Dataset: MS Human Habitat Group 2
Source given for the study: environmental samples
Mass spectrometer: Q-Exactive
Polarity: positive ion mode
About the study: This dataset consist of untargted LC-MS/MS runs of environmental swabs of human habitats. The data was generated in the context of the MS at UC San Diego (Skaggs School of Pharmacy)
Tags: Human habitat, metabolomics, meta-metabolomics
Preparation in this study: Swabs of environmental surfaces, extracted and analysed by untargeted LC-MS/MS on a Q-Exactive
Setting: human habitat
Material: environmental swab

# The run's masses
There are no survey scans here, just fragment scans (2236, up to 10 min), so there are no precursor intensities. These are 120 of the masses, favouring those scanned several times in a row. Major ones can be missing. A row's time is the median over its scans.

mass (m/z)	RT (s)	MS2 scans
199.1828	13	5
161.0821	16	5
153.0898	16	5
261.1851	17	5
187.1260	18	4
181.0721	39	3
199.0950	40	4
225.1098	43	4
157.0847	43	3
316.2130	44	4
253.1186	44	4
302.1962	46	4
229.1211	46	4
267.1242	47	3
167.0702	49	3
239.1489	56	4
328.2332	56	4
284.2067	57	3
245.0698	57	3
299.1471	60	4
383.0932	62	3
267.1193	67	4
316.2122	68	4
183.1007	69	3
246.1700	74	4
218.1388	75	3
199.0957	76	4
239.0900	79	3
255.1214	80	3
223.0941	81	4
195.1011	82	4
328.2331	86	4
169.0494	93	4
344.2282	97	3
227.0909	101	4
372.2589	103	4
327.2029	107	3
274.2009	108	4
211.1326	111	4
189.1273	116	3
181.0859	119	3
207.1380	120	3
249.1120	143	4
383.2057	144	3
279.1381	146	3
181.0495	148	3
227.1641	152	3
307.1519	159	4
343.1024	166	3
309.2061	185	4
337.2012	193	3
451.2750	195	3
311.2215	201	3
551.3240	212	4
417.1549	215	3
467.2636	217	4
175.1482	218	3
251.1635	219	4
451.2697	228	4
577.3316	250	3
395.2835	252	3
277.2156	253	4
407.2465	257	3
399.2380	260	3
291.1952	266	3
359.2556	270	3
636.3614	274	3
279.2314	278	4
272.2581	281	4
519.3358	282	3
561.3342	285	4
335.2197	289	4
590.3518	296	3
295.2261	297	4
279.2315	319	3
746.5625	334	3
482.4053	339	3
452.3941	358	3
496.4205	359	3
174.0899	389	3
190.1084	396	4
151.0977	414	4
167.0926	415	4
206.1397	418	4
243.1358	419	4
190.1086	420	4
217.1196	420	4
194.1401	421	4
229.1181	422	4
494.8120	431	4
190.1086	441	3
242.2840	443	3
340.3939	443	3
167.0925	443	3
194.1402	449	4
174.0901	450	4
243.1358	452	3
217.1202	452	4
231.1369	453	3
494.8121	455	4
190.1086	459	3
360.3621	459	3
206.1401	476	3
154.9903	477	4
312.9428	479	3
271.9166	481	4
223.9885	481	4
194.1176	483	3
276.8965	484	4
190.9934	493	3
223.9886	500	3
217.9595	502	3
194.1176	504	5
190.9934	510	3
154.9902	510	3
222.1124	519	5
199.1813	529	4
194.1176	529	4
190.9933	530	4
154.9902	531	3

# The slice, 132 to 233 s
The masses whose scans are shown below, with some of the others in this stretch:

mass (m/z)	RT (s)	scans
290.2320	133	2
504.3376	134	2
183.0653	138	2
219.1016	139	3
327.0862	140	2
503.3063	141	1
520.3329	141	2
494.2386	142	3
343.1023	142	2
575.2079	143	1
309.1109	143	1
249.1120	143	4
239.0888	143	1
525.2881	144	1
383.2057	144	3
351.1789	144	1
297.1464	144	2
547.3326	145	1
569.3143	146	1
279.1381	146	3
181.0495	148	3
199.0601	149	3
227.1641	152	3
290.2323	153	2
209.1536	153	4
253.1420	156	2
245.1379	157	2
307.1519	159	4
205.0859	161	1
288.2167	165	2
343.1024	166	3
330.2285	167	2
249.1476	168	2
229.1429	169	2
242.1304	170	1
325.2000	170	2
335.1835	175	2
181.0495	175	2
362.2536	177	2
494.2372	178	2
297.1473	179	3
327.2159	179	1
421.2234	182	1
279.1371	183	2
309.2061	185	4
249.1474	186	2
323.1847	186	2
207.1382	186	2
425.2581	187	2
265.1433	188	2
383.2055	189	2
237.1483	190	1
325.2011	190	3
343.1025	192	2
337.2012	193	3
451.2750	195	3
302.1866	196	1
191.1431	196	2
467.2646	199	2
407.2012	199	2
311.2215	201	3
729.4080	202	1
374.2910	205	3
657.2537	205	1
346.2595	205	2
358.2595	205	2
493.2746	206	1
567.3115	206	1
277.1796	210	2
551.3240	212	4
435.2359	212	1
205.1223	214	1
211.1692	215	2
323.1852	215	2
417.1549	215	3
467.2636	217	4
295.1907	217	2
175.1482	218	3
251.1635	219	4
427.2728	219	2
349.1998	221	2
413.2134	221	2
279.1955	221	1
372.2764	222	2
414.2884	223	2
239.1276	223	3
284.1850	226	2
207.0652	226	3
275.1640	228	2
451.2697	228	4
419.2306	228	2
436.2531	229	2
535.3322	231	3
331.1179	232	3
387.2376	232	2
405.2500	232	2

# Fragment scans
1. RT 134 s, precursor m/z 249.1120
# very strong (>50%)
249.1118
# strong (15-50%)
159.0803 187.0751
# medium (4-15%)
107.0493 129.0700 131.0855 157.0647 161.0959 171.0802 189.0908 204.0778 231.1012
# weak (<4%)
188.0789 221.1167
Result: Composition C14H17O4+; not identified further.
Peak formulas, by exact mass: 107.0493 = C7H7O+; 129.0700 = C10H9+; 131.0855 = C10H11+; 157.0647 = C11H9O+ loss of C3H8O3; 159.0803 = C11H11O+ loss of C3H6O3; 161.0959 = C11H13O+ loss of C3H4O3; 171.0802 = C12H11O+ loss of C2H6O3; 187.0751 = C12H11O2+ loss of C2H6O2; 189.0908 = C12H13O2+ loss of C2H4O2; 204.0778 = C12H12O3+•; 221.1167 = C13H17O3+ loss of CO; 231.1012 = C14H15O3+ loss of H2O; 249.1118 = precursor

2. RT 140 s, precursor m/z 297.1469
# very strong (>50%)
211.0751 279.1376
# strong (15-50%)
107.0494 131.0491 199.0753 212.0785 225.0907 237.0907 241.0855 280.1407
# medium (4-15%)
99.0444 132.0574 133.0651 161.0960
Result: Ion C19H21O3+, likely [M+H]+ of C19H20O3; structure open.
Peak formulas, by exact mass: 99.0444 = C5H7O2+; 107.0494 = C7H7O+; 131.0491 = C9H7O+; 132.0574 = C9H8O+•; 133.0651 = C9H9O+; 161.0960 = C11H13O+; 199.0753 = C13H11O2+ loss of C6H10O; 211.0751 = C14H11O2+ loss of C5H10O; 225.0907 = C15H13O2+ loss of C4H8O; 237.0907 = C16H13O2+ loss of C3H8O; 241.0855 = C15H13O3+ loss of C4H8; 279.1376 = C19H19O2+ loss of H2O
Structure candidates for C19H20O3 [M+H]+, most likely first: Acerogenin L, O=C1CCCCc2ccc(cc2)Oc2cc(ccc2O)CC1 (0.06); Oc1ccc2cc1Oc1ccc(cc1)CCC(O)CCC=C2 (in silico) (0.04); not listed (0.90)

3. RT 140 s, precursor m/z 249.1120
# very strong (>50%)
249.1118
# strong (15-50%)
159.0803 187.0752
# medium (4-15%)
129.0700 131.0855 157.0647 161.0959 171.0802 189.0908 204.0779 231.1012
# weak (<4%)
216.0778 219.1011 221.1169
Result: Composition C14H17O4+; not identified further. May be an in-source fragment.
Peak formulas, by exact mass: 129.0700 = C10H9+; 131.0855 = C10H11+; 157.0647 = C11H9O+ loss of C3H8O3; 159.0803 = C11H11O+ loss of C3H6O3; 161.0959 = C11H13O+ loss of C3H4O3; 171.0802 = C12H11O+ loss of C2H6O3; 187.0752 = C12H11O2+ loss of C2H6O2; 189.0908 = C12H13O2+ loss of C2H4O2; 204.0779 = C12H12O3+•; 216.0778 = C13H12O3+•; 219.1011 = C13H15O3+ loss of CH2O; 221.1169 = C13H17O3+ loss of CO; 231.1012 = C14H15O3+ loss of H2O; 249.1118 = precursor

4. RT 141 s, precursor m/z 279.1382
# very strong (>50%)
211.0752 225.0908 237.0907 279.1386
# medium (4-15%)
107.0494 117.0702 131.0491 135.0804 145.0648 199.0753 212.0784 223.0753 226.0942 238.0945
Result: Composition C19H19O2+; not identified further.
Peak formulas, by exact mass: 107.0494 = C7H7O+; 117.0702 = C9H9+; 131.0491 = C9H7O+; 145.0648 = C10H9O+; 199.0753 = C13H11O2+ loss of C6H8; 211.0752 = C14H11O2+ loss of C5H8; 223.0753 = C15H11O2+ loss of C4H8; 225.0908 = C15H13O2+ loss of C4H6; 237.0907 = C16H13O2+ loss of C3H6; 279.1386 = precursor

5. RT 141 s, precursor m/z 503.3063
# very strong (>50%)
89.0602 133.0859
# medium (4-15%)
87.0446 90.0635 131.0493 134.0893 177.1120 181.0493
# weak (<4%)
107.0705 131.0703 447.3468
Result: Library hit: undecaethylene glycol; C22H46O12; [M+H]+; OCCOCCOCCOCCOCCOCCOCCOCCOCCOCCOCCO. No standard was run, so an isomer is possible. Class: Organooxygen compounds.
Peak formulas, by exact mass: 87.0446 = C4H7O2+; 89.0602 = C4H9O2+; 107.0705 = C4H11O3+; 131.0703 = C6H11O3+; 133.0859 = C6H13O3+; 177.1120 = C8H17O4+

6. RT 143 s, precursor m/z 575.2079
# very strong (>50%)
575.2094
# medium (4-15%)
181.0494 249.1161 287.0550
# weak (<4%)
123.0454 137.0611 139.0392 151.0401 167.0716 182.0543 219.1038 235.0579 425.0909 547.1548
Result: Tentatively 5'-Methoxyisolariciresinol 3alpha-O-beta-glucopyranoside, COc1cc2c(cc1O)C(c1cc(OC)c(O)c(OC)c1)C(COC1OC(CO)C(O)C(O)C1O)C(CO)C2 or a related isomer (C27H36O12, [M+Na]+). Likely class: Lignan glycosides. Another ion of the same compound would help confirm this.
Peak formulas, by exact mass: 139.0392 = C7H7O3+; 151.0401 = C8H7O3+; 181.0494 = C9H9O4+; 235.0579 = C10H12NaO5+; 287.0550 = C15H11O6+; 575.2094 = precursor

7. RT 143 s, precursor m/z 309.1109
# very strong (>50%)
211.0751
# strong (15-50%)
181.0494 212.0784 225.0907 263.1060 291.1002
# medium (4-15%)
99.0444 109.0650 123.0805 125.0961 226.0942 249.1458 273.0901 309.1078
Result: Ion formula probably C19H17O4+.
Peak formulas, by exact mass: 99.0444 = C5H7O2+; 109.0650 = C7H9O+; 181.0494 = C9H9O4+; 211.0751 = C14H11O2+ loss of C5H6O2; 225.0907 = C15H13O2+ loss of C4H4O2; 263.1060 = C18H15O2+ loss of CH2O2; 273.0901 = C19H13O2+ loss of 2 H2O
Structure candidates for C19H16O4 [M+H]+, most likely first: O=C1C=Cc2ccc(O)c(c2)-c2cc(ccc2O)CCC(=O)C1 (in silico) (0.07); O=C1C=CC(=O)Cc2ccc(O)c(c2)-c2cc(ccc2O)CC1 (in silico) (0.04); not listed (0.89)

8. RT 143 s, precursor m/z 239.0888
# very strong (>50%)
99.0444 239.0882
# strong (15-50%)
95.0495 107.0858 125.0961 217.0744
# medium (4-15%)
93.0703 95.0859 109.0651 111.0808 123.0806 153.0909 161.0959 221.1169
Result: Ion C10H16NaO5+, likely [M+Na]+ of C10H16O5; structure open.
Peak formulas, by exact mass: 93.0703 = C7H9+; 95.0495 = C6H7O+; 95.0859 = C7H11+; 99.0444 = C5H7O2+; 107.0858 = C8H11+; 109.0651 = C7H9O+; 111.0808 = C7H11O+; 153.0909 = C9H13O2+ loss of CH3NaO3; 239.0882 = precursor

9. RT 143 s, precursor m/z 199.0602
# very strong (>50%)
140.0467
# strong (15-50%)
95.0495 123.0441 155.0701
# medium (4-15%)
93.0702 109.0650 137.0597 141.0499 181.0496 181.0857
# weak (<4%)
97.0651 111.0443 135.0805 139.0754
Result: Level 3: C9H10O5 | [M+H]+ | Syringic acid or isomer | COc1cc(C(=O)O)cc(OC)c1O. (Benzene and substituted derivatives).
Peak formulas, by exact mass: 95.0495 = C6H7O+; 97.0651 = C6H9O+; 123.0441 = C7H7O2+ loss of C2H4O3; 137.0597 = C8H9O2+ loss of CH2O3; 140.0467 = C7H8O3+•; 155.0701 = C8H11O3+ loss of CO2; 181.0496 = C9H9O4+ loss of H2O

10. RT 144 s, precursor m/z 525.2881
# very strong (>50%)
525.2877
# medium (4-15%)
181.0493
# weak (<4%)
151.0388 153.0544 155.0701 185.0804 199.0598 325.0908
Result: Comes out with scan 5, and together they fit one molecule, C22H46O12, as [M+H]+ there and [M+Na]+ here. Likely undecaethylene glycol, OCCOCCOCCOCCOCCOCCOCCOCCOCCOCCOCCO (C22H46O12, [M+Na]+). Likely class: Organooxygen compounds. Another ion of the same compound would help confirm this.
Peak formulas, by exact mass: 151.0388 = C8H7O3+; 153.0544 = C8H9O3+; 181.0493 = C9H9O4+; 185.0804 = C9H13O4+; 199.0598 = C9H11O5+; 525.2877 = precursor

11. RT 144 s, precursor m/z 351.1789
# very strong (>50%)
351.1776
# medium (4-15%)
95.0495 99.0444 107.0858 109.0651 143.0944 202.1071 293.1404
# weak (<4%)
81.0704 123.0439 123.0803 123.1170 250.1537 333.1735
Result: Ion formula probably C17H28NaO6+. The call may need more than this one scan.
Peak formulas, by exact mass: 81.0704 = C6H9+; 95.0495 = C6H7O+; 99.0444 = C5H7O2+; 107.0858 = C8H11+; 109.0651 = C7H9O+; 123.0439 = C7H7O2+; 123.1170 = C9H15+; 351.1776 = precursor

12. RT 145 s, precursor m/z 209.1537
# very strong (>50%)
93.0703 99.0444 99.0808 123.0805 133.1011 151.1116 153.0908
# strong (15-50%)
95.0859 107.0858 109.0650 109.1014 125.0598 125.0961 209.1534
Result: Composition C13H21O2+; not identified further.
Peak formulas, by exact mass: 93.0703 = C7H9+; 95.0859 = C7H11+; 99.0444 = C5H7O2+; 99.0808 = C6H11O+; 107.0858 = C8H11+; 109.0650 = C7H9O+; 109.1014 = C8H13+; 125.0598 = C7H9O2+ loss of C6H12; 133.1011 = C10H13+ loss of C3H8O2; 151.1116 = C10H15O+ loss of C3H6O; 153.0908 = C9H13O2+ loss of C4H8; 209.1534 = precursor

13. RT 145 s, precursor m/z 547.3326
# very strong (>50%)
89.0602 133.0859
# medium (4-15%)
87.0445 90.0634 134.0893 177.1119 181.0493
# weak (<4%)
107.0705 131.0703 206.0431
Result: Likely dodecaethylene glycol, OCCOCCOCCOCCOCCOCCOCCOCCOCCOCCOCCOCCO (C24H50O13, [M+H]+). Likely class: Organooxygen compounds.
Peak formulas, by exact mass: 87.0445 = C4H7O2+; 89.0602 = C4H9O2+; 133.0859 = C6H13O3+; 177.1119 = C8H17O4+; 181.0493 = C9H9O4+
Structure candidates for C24H50O13 [M+H]+, most likely first: dodecaethylene glycol, OCCOCCOCCOCCOCCOCCOCCOCCOCCOCCOCCOCCO (0.83); not listed (0.17)

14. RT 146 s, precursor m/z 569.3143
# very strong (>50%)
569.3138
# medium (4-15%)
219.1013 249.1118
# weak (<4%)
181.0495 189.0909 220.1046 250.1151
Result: Appears at about the same time as scan 13, and the two masses fit one molecule, C24H50O13, as [M+H]+ there and [M+Na]+ here. Likely dodecaethylene glycol, OCCOCCOCCOCCOCCOCCOCCOCCOCCOCCOCCOCCO (C24H50O13, [M+Na]+). Likely class: Organooxygen compounds. Another ion of the same compound would help confirm this.
Peak formulas, by exact mass: 181.0495 = C9H9O4+; 189.0909 = C12H13O2+; 219.1013 = C13H15O3+; 249.1118 = C14H17O4+; 569.3138 = precursor

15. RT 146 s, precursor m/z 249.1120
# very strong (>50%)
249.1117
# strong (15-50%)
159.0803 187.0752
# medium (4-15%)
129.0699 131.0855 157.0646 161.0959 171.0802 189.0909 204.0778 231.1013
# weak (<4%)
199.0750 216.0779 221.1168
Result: Composition C14H17O4+; not identified further.
Peak formulas, by exact mass: 129.0699 = C10H9+; 131.0855 = C10H11+; 157.0646 = C11H9O+ loss of C3H8O3; 159.0803 = C11H11O+ loss of C3H6O3; 161.0959 = C11H13O+ loss of C3H4O3; 171.0802 = C12H11O+ loss of C2H6O3; 187.0752 = C12H11O2+ loss of C2H6O2; 189.0909 = C12H13O2+ loss of C2H4O2; 199.0750 = C13H11O2+; 204.0778 = C12H12O3+•; 216.0779 = C13H12O3+•; 221.1168 = C13H17O3+ loss of CO; 231.1013 = C14H15O3+ loss of H2O; 249.1117 = precursor

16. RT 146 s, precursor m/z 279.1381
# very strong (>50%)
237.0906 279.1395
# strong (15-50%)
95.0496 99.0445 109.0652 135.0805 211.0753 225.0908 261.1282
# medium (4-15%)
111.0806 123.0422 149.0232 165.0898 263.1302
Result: Ion formula probably C19H19O2+.
Peak formulas, by exact mass: 95.0496 = C6H7O+; 99.0445 = C5H7O2+; 109.0652 = C7H9O+; 111.0806 = C7H11O+; 211.0753 = C14H11O2+ loss of C5H8; 225.0908 = C15H13O2+ loss of C4H6; 237.0906 = C16H13O2+ loss of C3H6; 261.1282 = C19H17O+ loss of H2O; 279.1395 = precursor

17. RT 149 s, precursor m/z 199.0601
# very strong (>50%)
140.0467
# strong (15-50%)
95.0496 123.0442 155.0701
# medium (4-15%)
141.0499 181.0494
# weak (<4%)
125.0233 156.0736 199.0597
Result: Neutral formula C9H10O5 ([M+H]+); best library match Syringic acid, SMILES COc1cc(C(=O)O)cc(OC)c1O. Belongs to Benzenoids / Benzene and substituted derivatives.
Peak formulas, by exact mass: 95.0496 = C6H7O+; 123.0442 = C7H7O2+ loss of C2H4O3; 125.0233 = C6H5O3+ loss of C3H6O2; 140.0467 = C7H8O3+•; 155.0701 = C8H11O3+ loss of CO2; 181.0494 = C9H9O4+ loss of H2O; 199.0597 = precursor

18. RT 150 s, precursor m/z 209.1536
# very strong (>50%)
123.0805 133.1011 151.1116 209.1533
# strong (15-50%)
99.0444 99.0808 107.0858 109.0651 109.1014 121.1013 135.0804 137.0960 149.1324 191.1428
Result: Composition C13H21O2+; not identified further.
Peak formulas, by exact mass: 99.0444 = C5H7O2+; 99.0808 = C6H11O+; 107.0858 = C8H11+; 109.0651 = C7H9O+; 109.1014 = C8H13+; 133.1011 = C10H13+ loss of C3H8O2; 137.0960 = C9H13O+ loss of C4H8O; 149.1324 = C11H17+ loss of C2H4O2; 151.1116 = C10H15O+ loss of C3H6O; 191.1428 = C13H19O+ loss of H2O; 209.1533 = precursor

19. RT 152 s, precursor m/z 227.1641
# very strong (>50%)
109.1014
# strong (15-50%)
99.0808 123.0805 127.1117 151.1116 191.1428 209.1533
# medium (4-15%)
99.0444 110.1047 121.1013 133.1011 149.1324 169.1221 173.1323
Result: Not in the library, but it fragments like 7-methylidene-10-oxo-4-propan-2-ylundec-5-enoic acid (C=C(C=CC(CCC(=O)O)C(C)C)CCC(C)=O) offset by -26.0157 = -C2H2. Ion C13H23O3+, neutral C13H22O3. Treat the relationship as a lead only.
Peak formulas, by exact mass: 99.0444 = C5H7O2+; 109.1014 = C8H13+; 127.1117 = C8H15O+; 133.1011 = C10H13+; 149.1324 = C11H17+ loss of C2H6O3; 151.1116 = C10H15O+ loss of C3H8O2; 169.1221 = C10H17O2+ loss of C3H6O; 173.1323 = C13H17+ loss of 3 H2O; 191.1428 = C13H19O+ loss of 2 H2O; 209.1533 = C13H21O2+ loss of H2O

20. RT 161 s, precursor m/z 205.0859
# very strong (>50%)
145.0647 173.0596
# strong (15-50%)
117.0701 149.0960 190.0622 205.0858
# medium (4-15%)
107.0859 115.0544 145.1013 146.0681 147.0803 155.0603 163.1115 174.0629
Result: Composition C12H13O3+; not identified further.
Peak formulas, by exact mass: 107.0859 = C8H11+ loss of C4H2O3; 115.0544 = C9H7+ loss of C3H6O3; 117.0701 = C9H9+ loss of C3H4O3; 145.0647 = C10H9O+ loss of C2H4O2; 147.0803 = C10H11O+ loss of C2H2O2; 149.0960 = C10H13O+ loss of C2O2; 173.0596 = C11H9O2+ loss of CH4O; 190.0622 = C11H10O3+•; 205.0858 = precursor

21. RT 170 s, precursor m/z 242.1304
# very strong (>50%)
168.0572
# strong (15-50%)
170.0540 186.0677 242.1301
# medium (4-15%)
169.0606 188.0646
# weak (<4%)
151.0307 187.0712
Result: Best structure, with high confidence: threo-Dihydrobupropion, CC(NC(C)(C)C)C(O)c1cccc(Cl)c1 (C13H20ClNO, [M+H]+). Likely class: Benzene and substituted derivatives.
Peak formulas, by exact mass: 168.0572 = C9H11ClN+ loss of C4H10O; 186.0677 = C9H13ClNO+ loss of C4H8; 242.1301 = precursor
Structure candidates for C13H20ClNO [M+H]+, most likely first: threo-Dihydrobupropion, CC(NC(C)(C)C)C(O)c1cccc(Cl)c1 (0.96); not listed (0.04)

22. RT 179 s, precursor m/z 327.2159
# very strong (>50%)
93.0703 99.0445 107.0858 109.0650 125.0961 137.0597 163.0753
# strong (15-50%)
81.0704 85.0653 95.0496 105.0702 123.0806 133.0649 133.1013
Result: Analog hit: Sterebin A | CC(=O)C=CC1C(C)(O)C(O)C(O)C2C(C)(C)CCCC21C | [M+H]+ | delta +15.9949 | +O. That gives C18H30O5 ([M+H]+). Treat the relationship as a lead only.
Peak formulas, by exact mass: 81.0704 = C6H9+; 85.0653 = C5H9O+; 93.0703 = C7H9+; 95.0496 = C6H7O+; 99.0445 = C5H7O2+; 105.0702 = C8H9+; 107.0858 = C8H11+; 109.0650 = C7H9O+; 133.0649 = C9H9O+; 133.1013 = C10H13+; 137.0597 = C8H9O2+

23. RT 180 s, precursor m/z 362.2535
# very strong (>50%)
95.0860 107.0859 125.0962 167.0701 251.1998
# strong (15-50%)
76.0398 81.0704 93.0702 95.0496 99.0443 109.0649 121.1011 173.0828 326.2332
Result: Ion C18H36NO6+, likely [M+H]+ of C18H35NO6; structure open. Likely class: Carboxylic acids and derivatives. This scan alone may not settle the call.
Peak formulas, by exact mass: 76.0398 = C2H6NO2+; 81.0704 = C6H9+; 93.0702 = C7H9+; 95.0496 = C6H7O+; 95.0860 = C7H11+; 99.0443 = C5H7O2+; 107.0859 = C8H11+; 109.0649 = C7H9O+; 167.0701 = C9H11O3+; 173.0828 = C11H11NO+•; 251.1998 = C16H27O2+; 326.2332 = C18H32NO4+ loss of 2 H2O
Structure candidates for C18H35NO6 [M+H]+, most likely first: O=C(O)CNC(=O)CCCCCCCC(O)C(O)CCCCCCO (in silico) (0.16); not listed (0.84)

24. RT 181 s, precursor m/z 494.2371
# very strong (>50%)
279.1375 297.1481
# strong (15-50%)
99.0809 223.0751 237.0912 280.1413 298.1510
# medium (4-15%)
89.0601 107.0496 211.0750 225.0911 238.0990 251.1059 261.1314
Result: Ion C25H36NO9+, likely [M+NH4]+ of C25H32O9; structure open.
Peak formulas, by exact mass: 89.0601 = C4H9O2+; 99.0809 = C6H11O+; 107.0496 = C7H7O+; 211.0750 = C14H11O2+; 223.0751 = C15H11O2+; 225.0911 = C15H13O2+; 237.0912 = C16H13O2+; 251.1059 = C17H15O2+; 297.1481 = C19H21O3+

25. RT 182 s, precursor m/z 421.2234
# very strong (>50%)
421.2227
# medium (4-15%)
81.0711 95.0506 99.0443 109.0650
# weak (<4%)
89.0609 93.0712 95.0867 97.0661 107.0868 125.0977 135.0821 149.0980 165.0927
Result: Fragments with one fitting formula: 109.0650 C7H9O+, 99.0443 C5H7O2+.

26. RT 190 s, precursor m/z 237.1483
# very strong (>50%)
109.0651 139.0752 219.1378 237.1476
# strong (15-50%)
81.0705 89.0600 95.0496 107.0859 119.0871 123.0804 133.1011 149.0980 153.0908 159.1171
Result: Composition C14H21O3+; not identified further.
Peak formulas, by exact mass: 81.0705 = C6H9+; 95.0496 = C6H7O+; 107.0859 = C8H11+; 109.0651 = C7H9O+; 133.1011 = C10H13+; 139.0752 = C8H11O2+ loss of C6H10O; 153.0908 = C9H13O2+ loss of C5H8O; 159.1171 = C12H15+ loss of C2H6O3; 219.1378 = C14H19O2+ loss of H2O; 237.1476 = precursor

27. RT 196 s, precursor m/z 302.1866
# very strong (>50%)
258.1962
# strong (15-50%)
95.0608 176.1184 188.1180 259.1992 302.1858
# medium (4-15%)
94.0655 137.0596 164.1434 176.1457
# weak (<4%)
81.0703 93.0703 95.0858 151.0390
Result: Formula only (level 4): C17H23N3O2, [M+H]+.
Peak formulas, by exact mass: 94.0655 = C6H8N+; 95.0608 = C5H7N2+; 137.0596 = C8H9O2+; 164.1434 = C11H18N+; 176.1184 = C10H14N3+; 188.1180 = C11H14N3+; 258.1962 = C16H24N3+ loss of CO2; 302.1858 = precursor

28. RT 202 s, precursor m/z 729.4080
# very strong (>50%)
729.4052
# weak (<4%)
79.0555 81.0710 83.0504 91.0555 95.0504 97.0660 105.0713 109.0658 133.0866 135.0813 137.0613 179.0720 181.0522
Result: Fragments with one fitting formula: 133.0866 C6H13O3+. Possible markers: 133.0866 (polyethylene glycol unit).

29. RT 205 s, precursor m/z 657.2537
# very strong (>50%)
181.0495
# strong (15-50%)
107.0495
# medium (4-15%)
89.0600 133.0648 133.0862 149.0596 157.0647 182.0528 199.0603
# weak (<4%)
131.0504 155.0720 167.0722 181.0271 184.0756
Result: Composition C34H41O13+; not identified further. Likely class: Tannins.
Peak formulas, by exact mass: 89.0600 = C4H9O2+; 107.0495 = C7H7O+; 133.0648 = C9H9O+; 133.0862 = C6H13O3+; 149.0596 = C9H9O2+; 157.0647 = C11H9O+; 181.0495 = C9H9O4+; 199.0603 = C9H11O5+

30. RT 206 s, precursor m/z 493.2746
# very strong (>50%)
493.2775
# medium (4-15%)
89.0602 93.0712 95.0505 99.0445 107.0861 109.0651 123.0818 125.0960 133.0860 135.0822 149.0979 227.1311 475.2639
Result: Precursor loses H2O to 475.2639. Fragments with one fitting formula: 133.0860 C6H13O3+, 109.0651 C7H9O+, 107.0861 C8H11+, 99.0445 C5H7O2+, 89.0602 C4H9O2+. Possible markers: 133.0860 (polyethylene glycol unit), 89.0602 (polyethylene glycol unit).

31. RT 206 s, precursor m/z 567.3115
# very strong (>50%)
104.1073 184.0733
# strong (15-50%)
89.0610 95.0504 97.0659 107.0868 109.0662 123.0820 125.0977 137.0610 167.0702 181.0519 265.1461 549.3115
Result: Fragments with one fitting formula: 104.1073 C5H14NO+. Possible markers: 104.1073 (choline).

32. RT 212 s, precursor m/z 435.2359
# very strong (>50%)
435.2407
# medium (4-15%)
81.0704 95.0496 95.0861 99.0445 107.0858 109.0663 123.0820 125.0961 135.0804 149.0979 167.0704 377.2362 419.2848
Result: Ion formula probably C24H35O7+. This scan alone may not settle the call.

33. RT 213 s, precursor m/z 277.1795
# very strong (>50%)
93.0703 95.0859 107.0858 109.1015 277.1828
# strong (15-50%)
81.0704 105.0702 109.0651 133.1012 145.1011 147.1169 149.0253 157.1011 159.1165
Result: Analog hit: 7alpha-Hydroxydehydrocostus lactone | C=C1CCC2(O)C(=C)C(=O)OC2C2C(=C)CCC12 | [M+H]+ | delta +30.0470 | +C2H6. Likely C17H24O3, observed as [M+H]+. The link is tentative.
Peak formulas, by exact mass: 81.0704 = C6H9+; 93.0703 = C7H9+; 95.0859 = C7H11+; 105.0702 = C8H9+; 107.0858 = C8H11+; 109.0651 = C7H9O+; 109.1015 = C8H13+; 133.1012 = C10H13+; 145.1011 = C11H13+; 147.1169 = C11H15+; 157.1011 = C12H13+; 159.1165 = C12H15+; 277.1828 = precursor

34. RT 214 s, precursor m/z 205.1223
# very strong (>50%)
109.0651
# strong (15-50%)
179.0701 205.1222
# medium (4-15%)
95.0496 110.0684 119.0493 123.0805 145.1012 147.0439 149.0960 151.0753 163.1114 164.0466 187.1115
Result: Composition C13H17O2+; not identified further.
Peak formulas, by exact mass: 95.0496 = C6H7O+; 109.0651 = C7H9O+ loss of C6H8O; 119.0493 = C8H7O+ loss of C5H10O; 145.1012 = C11H13+ loss of C2H4O2; 147.0439 = C9H7O2+ loss of C4H10; 149.0960 = C10H13O+ loss of C3H4O; 151.0753 = C9H11O2+ loss of C4H6; 163.1114 = C11H15O+ loss of C2H2O; 187.1115 = C13H15O+ loss of H2O; 205.1222 = precursor

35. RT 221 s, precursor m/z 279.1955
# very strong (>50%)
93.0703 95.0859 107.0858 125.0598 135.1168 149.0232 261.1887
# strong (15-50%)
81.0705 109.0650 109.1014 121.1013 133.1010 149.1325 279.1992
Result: Composition C17H27O3+; not identified further.
Peak formulas, by exact mass: 81.0705 = C6H9+; 93.0703 = C7H9+; 95.0859 = C7H11+; 107.0858 = C8H11+; 109.0650 = C7H9O+; 109.1014 = C8H13+; 125.0598 = C7H9O2+; 133.1010 = C10H13+; 135.1168 = C10H15+; 149.1325 = C11H17+

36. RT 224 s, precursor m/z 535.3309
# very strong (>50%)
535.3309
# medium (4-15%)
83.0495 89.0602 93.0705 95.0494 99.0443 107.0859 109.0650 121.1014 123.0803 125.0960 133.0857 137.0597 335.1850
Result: Fragments with one fitting formula: 109.0650 C7H9O+, 107.0859 C8H11+, 99.0443 C5H7O2+, 95.0494 C6H7O+, 93.0705 C7H9+, 89.0602 C4H9O2+, 83.0495 C5H7O+. Possible markers: 89.0602 (polyethylene glycol unit).

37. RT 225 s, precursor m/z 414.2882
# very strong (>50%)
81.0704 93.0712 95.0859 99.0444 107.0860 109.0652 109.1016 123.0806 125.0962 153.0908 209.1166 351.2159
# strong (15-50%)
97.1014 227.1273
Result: Fragments with one fitting formula: 109.1016 C8H13+, 109.0652 C7H9O+, 107.0860 C8H11+, 99.0444 C5H7O2+, 97.1014 C7H13+, 95.0859 C7H11+, 81.0704 C6H9+.

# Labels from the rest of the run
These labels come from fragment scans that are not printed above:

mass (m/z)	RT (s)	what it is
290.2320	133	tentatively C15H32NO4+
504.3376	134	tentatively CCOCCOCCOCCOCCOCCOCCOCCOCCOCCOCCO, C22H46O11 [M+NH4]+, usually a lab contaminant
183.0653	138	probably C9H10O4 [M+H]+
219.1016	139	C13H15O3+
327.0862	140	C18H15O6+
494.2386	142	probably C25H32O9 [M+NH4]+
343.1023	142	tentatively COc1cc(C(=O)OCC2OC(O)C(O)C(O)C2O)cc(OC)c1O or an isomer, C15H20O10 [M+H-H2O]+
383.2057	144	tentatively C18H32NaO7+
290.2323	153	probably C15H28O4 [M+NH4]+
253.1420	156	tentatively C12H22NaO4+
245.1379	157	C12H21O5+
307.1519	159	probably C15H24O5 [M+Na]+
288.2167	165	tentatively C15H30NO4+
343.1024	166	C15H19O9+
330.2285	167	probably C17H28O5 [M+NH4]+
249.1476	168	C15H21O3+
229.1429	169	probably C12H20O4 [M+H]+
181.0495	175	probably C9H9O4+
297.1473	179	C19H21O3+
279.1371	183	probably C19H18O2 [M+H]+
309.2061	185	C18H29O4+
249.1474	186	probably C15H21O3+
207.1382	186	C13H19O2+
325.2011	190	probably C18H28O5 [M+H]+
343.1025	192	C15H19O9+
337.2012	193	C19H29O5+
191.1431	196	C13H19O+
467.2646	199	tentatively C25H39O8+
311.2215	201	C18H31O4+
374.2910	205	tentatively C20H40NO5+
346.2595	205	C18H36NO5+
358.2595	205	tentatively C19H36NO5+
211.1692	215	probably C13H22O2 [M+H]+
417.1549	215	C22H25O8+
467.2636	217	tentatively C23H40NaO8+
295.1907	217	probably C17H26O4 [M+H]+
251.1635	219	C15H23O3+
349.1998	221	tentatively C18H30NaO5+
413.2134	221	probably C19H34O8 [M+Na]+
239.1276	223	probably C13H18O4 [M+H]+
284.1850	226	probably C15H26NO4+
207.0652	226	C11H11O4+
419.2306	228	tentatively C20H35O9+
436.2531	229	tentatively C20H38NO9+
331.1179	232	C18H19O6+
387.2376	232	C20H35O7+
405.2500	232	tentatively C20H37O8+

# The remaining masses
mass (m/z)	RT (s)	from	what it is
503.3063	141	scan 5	putatively undecaethylene glycol, C22H46O12 [M+H]+, usually a lab contaminant
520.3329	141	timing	probably [M+NH4]+ of the molecule that gives 503.3063 (putatively undecaethylene glycol), usually a lab contaminant
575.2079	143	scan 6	tentatively 5'-Methoxyisolariciresinol 3alpha-O-beta-glucopyranoside or an isomer, C27H36O12 [M+Na]+
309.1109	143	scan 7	tentatively C19H17O4+
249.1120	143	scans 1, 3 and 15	C14H17O4+
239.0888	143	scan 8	probably C10H16O5 [M+Na]+
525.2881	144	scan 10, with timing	probably [M+Na]+ of the molecule that gives 503.3063 (putatively undecaethylene glycol), usually a lab contaminant
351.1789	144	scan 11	tentatively C17H28NaO6+
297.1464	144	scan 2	probably C19H20O3 [M+H]+
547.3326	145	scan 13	likely dodecaethylene glycol, C24H50O13 [M+H]+, usually a lab contaminant
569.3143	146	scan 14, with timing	probably [M+Na]+ of the molecule that gives 547.3326 (likely dodecaethylene glycol), usually a lab contaminant
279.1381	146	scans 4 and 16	C19H19O2+
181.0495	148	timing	probably [M+H-H2O]+ of the molecule that gives 199.0601 (putatively Syringic acid)
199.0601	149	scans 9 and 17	putatively Syringic acid, C9H10O5 [M+H]+
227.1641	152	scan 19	C13H23O3+
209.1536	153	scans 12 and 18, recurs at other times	C13H21O2+ (perhaps background, or a peak's tail)
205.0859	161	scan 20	C12H13O3+
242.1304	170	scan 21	threo-Dihydrobupropion, C13H20ClNO [M+H]+
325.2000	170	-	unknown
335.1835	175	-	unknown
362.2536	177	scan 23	probably C18H35NO6 [M+H]+
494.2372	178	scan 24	probably C25H32O9 [M+NH4]+
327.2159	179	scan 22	probably C18H30O5 [M+H]+
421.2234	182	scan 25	unknown
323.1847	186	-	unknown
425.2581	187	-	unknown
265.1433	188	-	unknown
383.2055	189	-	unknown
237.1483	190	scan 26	C14H21O3+
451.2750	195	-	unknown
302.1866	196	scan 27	probably C17H23N3O2 [M+H]+
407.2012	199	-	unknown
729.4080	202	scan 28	unknown
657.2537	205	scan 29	C34H41O13+
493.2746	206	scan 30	unknown
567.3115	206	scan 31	unknown
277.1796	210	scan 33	probably C17H24O3 [M+H]+
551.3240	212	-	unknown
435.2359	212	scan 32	tentatively C24H35O7+
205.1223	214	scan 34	C13H17O2+
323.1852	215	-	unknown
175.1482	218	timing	probably [M+H-2H2O]+ of the molecule that gives 211.1692 (C13H22O2)
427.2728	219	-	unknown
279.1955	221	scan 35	C17H27O3+
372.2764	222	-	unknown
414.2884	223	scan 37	unknown
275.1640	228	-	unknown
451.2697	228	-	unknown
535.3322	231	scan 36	unknown

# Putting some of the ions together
- At 141 s, 3 masses probably come from one molecule, putatively undecaethylene glycol (C22H46O12), usually a lab contaminant: 503.3063 [M+H]+, 525.2881 [M+Na]+ and 520.3329 [M+NH4]+.
- At 145 s, 2 masses probably come from one molecule, likely dodecaethylene glycol (C24H50O13), usually a lab contaminant: 547.3326 [M+H]+ and 569.3143 [M+Na]+.
- At 149 s, 2 masses probably come from one molecule, putatively Syringic acid (C9H10O5): 199.0601 [M+H]+ and 181.0495 [M+H-H2O]+.
- At 215 s, 2 masses probably come from one molecule, C13H22O2: 211.1692 [M+H]+ and 175.1482 [M+H-2H2O]+.